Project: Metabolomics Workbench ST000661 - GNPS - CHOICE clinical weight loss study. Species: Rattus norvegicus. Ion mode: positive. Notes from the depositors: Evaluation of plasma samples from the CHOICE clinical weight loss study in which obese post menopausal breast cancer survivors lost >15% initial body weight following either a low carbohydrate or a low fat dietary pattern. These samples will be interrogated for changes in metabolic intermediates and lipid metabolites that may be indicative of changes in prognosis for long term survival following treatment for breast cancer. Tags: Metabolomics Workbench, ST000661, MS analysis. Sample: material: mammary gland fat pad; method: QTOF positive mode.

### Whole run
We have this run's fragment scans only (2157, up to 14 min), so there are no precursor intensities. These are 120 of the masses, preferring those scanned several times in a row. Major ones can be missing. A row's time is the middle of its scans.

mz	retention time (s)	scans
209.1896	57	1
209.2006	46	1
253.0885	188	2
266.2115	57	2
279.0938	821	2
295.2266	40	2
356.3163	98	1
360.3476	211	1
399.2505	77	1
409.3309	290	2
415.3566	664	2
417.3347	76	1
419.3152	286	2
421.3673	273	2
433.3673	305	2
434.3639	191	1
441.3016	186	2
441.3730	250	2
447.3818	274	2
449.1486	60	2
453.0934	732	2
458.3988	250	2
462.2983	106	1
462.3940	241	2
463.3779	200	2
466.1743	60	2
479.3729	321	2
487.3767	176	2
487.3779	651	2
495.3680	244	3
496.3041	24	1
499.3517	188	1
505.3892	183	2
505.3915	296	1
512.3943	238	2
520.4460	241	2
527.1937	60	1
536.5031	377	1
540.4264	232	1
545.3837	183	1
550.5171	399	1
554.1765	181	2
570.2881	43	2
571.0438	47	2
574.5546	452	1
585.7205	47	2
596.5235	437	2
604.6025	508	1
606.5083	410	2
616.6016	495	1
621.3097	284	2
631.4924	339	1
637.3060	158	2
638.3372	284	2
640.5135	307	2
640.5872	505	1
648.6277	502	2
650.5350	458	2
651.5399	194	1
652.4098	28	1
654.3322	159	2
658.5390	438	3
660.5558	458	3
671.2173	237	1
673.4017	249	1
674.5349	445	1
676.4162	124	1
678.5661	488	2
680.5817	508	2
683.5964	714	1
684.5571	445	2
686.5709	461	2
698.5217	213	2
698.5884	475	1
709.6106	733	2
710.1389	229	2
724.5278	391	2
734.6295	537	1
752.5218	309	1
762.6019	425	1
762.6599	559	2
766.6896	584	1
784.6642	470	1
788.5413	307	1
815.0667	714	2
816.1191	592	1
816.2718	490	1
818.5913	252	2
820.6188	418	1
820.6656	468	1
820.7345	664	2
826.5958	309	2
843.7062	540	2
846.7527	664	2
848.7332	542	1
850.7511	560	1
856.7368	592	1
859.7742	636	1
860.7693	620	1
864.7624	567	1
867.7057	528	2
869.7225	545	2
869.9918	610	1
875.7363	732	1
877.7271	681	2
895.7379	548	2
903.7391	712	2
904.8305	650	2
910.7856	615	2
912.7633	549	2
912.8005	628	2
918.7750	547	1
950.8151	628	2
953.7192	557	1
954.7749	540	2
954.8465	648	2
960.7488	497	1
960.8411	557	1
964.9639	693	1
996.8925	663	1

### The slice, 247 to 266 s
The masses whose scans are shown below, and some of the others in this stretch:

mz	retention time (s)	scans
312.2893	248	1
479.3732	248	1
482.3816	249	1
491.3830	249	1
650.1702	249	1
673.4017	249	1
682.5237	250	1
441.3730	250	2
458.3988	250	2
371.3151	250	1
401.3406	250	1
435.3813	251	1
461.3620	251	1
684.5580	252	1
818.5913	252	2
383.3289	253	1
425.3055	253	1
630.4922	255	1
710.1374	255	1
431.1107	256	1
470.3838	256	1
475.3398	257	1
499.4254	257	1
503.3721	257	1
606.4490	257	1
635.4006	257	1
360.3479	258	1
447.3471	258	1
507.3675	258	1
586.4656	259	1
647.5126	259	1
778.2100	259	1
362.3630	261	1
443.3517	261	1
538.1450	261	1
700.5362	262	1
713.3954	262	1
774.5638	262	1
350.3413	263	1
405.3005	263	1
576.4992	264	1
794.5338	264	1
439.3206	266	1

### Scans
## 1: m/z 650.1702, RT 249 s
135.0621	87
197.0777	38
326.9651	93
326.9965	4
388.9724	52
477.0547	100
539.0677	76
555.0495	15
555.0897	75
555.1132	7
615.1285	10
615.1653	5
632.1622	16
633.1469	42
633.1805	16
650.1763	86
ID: Neutral losses: NH3 to 633.1469, H2O to 632.1622.

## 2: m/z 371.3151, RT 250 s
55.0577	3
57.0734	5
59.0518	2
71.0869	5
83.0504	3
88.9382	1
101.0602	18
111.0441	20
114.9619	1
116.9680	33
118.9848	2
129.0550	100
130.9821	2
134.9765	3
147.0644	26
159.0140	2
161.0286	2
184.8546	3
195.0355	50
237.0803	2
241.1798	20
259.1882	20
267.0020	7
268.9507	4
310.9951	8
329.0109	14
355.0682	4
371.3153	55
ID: [M+H]+ of C22H42O4, probably Di(2-ethylhexyl) adipate, CCCCC(CC)COC(=O)CCCCC(=O)OCC(CC)CCCC.
Possible structures for C22H42O4 [M+H]+ (probability): Di(2-ethylhexyl) adipate, CCCCC(CC)COC(=O)CCCCC(=O)OCC(CC)CCCC (74%); Dioctyl adipate, CCCCCCCCOC(=O)CCCCC(=O)OCCCCCCCC (5%); none of these (21%)
Peaks: 371.3153 C22H43O4+ precursor; 241.1798 C14H25O3+ from *C(=O)CCCCC(=O)OCC(CC)CCCC; 147.0644 C6H11O4+; 129.0550 C6H9O3+; 111.0441 C6H7O2+; 101.0602 C5H9O2+

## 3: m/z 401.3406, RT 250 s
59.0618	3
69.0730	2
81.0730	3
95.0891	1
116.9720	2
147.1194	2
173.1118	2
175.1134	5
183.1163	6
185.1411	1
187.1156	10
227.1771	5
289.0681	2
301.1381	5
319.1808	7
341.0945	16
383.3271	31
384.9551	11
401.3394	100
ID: Ion formula probably C27H45O2+.

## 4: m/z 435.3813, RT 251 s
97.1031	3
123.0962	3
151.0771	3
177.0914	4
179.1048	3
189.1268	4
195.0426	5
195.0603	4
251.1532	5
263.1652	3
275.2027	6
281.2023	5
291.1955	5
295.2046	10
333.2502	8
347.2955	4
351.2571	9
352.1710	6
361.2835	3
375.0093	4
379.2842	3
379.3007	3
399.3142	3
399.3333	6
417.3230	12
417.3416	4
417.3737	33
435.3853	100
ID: Ion formula probably C28H51O3+.

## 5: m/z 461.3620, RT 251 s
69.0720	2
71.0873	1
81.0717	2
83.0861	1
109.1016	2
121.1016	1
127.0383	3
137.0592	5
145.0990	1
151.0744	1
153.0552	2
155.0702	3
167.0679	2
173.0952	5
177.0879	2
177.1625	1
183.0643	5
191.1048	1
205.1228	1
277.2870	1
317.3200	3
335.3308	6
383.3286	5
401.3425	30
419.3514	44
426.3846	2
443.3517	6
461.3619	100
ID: The ion is C29H49O4+.
Peaks: 461.3619 C29H49O4+ precursor; 443.3517 C29H47O3+ loss of H2O; 419.3514 C27H47O3+ loss of C2H2O; 401.3425 C27H45O2+ loss of C2H4O2; 335.3308 C23H43O+; 317.3200 C23H41+; 183.0643 C9H11O4+; 173.0952 C12H13O+; 155.0702 C8H11O3+; 153.0552 C8H9O3+; 137.0592 C8H9O2+; 127.0383 C6H7O3+

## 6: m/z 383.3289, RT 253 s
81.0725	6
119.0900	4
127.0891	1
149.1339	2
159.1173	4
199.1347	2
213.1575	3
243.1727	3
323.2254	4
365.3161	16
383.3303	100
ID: Ion formula probably C27H43O+. This scan alone may not settle the call.

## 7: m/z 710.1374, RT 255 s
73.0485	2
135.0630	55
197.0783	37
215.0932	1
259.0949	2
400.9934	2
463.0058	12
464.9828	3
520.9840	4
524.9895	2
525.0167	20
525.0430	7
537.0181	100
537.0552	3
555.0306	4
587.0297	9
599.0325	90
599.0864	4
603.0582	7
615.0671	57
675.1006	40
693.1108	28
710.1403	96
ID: Neutral losses: NH3 to 693.1108, H2O + NH3 to 675.1006. Formula candidates: C21H32N3O24+, score 0.14.

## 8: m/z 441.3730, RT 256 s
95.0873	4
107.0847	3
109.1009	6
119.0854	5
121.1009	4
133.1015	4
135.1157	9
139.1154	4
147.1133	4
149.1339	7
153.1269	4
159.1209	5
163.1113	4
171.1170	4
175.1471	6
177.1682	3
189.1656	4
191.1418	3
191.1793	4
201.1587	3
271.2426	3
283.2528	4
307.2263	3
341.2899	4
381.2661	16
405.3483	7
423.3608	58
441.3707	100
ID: The ion is C30H49O2+. This scan alone may not settle the call.
Possible structures for C30H48O2 [M+H]+ (probability): C=C(C)C1CCC2(C)C(=O)CC3(C)C(CCC4C5(C)CCC(O)C(C)(C)C5CCC43C)C12 (4%); CC(C)=CC(=O)CC(C)C1CCC2(C)C3CCC4C(C)(CCC(O)C4(C)C)C3=CCC12C (3%); C=C(C)C1CCC2(C)CCC3(C)C(CCC4C5(C)CC(O)C(=O)C(C)(C)C5CCC43C)C12 (3%); none of these (90%)
Peaks: 441.3707 C30H49O2+ precursor; 423.3608 C30H47O+ loss of H2O; 271.2426 C20H31+; 191.1793 C14H23+; 171.1170 C13H15+; 163.1113 C11H15O+; 153.1269 C10H17O+; 133.1015 C10H13+; 121.1009 C9H13+; 119.0854 C9H11+; 109.1009 C8H13+; 107.0847 C8H11+

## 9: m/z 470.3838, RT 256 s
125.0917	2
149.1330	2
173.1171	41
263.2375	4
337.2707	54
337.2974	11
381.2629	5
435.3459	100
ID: Ion formula probably C27H52NO5+.
Peaks: 435.3459 C27H47O4+ loss of H2O + NH3; 263.2375 C18H31O+; 173.1171 C9H17O3+

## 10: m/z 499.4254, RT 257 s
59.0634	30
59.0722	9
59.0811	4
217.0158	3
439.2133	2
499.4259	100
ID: The ion is C32H55N2O2+. This ion alone may not settle the call.

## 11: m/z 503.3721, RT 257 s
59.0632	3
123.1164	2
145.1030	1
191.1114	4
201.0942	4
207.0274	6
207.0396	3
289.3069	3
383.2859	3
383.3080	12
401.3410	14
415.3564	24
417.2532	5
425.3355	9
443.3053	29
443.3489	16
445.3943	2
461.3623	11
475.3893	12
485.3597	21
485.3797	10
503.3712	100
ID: Ion formula probably C31H51O5+.

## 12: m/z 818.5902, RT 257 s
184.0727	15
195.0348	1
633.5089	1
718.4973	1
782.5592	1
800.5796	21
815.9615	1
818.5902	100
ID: Ion formula probably C44H85NO10P+. This scan alone may not settle the call.
Peaks: 818.5902 C44H85NO10P+ precursor; 800.5796 C44H83NO9P+ loss of H2O; 633.5089 C39H69O6+; 184.0727 C5H15NO4P+

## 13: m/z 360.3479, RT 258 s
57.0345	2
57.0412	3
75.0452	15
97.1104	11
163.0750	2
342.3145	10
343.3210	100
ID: Neutral losses: NH3 to 343.3210. Formula candidates: C21H46NO3+, score 0.81. If C21H46NO3+: assigned ions: 343.3210 C21H43O3+, 75.0452 C3H7O2+.

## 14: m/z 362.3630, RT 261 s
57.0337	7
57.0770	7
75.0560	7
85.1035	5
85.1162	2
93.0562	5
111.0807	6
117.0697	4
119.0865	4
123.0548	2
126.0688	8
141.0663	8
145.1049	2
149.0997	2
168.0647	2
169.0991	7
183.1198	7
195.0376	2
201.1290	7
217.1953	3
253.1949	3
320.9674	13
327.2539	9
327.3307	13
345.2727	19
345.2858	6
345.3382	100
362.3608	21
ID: Ion C21H48NO3+, likely [M+NH4]+ of C21H44O3; structure open. Class: Glycerolipids. This scan alone may not settle the call.
Peaks: 362.3608 C21H48NO3+ precursor; 345.3382 C21H45O3+ loss of NH3; 111.0807 C7H11O+; 57.0337 C3H5O+

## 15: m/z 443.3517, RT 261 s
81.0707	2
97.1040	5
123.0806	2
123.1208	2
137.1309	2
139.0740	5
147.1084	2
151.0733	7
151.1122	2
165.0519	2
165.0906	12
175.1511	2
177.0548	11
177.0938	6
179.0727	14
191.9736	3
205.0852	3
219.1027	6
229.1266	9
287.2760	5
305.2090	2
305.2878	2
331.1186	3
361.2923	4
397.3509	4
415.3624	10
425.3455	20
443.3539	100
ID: Ion formula probably C29H47O3+. This scan alone may not settle the call.

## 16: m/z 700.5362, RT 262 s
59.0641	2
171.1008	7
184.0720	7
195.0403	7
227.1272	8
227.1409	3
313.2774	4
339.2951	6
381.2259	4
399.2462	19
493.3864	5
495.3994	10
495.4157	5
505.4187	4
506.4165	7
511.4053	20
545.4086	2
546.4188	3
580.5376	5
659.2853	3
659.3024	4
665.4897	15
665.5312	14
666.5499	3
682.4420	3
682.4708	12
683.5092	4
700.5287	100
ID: Neutral losses: NH3 to 683.5092, H2S to 666.5499.

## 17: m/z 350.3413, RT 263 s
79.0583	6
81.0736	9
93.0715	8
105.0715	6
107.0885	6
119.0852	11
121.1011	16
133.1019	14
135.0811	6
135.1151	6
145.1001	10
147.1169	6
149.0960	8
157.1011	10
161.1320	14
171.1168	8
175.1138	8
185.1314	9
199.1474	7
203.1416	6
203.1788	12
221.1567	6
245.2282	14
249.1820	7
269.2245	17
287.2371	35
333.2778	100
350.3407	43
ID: Low-mass fragments fit 147.1169 C11H15+, 135.0811 C9H11O+, 133.1019 C10H13+, 121.1011 C9H13+, 119.0852 C9H11+.

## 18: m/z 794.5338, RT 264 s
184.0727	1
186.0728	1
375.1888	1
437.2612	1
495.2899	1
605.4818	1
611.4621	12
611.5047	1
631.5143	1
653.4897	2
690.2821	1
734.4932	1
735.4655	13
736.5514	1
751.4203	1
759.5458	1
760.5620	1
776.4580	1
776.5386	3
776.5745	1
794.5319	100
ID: Ion formula probably C42H78NNaO9P+.

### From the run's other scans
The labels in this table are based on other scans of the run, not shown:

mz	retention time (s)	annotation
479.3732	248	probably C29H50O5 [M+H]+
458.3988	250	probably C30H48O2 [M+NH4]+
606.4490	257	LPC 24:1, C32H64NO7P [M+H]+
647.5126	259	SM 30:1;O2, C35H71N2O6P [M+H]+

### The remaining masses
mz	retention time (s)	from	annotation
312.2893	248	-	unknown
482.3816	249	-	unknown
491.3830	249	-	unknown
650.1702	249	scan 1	unknown
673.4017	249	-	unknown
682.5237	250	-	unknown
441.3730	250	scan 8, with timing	probably [M+H]+ of the molecule that gives 458.3988 (C30H48O2)
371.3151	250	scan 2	likely Di(2-ethylhexyl) adipate, C22H42O4 [M+H]+, usually a lab contaminant
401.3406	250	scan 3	tentatively C27H45O2+
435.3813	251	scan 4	tentatively C28H51O3+
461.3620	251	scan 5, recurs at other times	C29H49O4+ (perhaps background, or a peak's tail)
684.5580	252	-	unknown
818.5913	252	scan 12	tentatively C44H85NO10P+
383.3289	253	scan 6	tentatively C27H43O+
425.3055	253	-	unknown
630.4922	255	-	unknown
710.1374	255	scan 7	unknown
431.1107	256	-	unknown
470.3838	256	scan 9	tentatively C27H52NO5+
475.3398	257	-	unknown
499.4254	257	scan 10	probably C32H55N2O2+
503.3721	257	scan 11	tentatively C31H51O5+
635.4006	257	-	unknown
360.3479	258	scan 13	unknown
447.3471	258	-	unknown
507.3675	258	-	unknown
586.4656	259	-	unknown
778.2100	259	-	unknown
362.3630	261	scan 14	probably C21H44O3 [M+NH4]+
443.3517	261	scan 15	tentatively C29H47O3+
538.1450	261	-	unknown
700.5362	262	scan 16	unknown
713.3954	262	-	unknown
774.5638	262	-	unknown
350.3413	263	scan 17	unknown
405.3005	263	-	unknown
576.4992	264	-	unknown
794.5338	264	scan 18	tentatively C42H78NNaO9P+
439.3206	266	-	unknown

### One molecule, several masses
- At 250 s, 2 masses probably come from one molecule, C30H48O2: 458.3988 [M+NH4]+ and 441.3730 [M+H]+.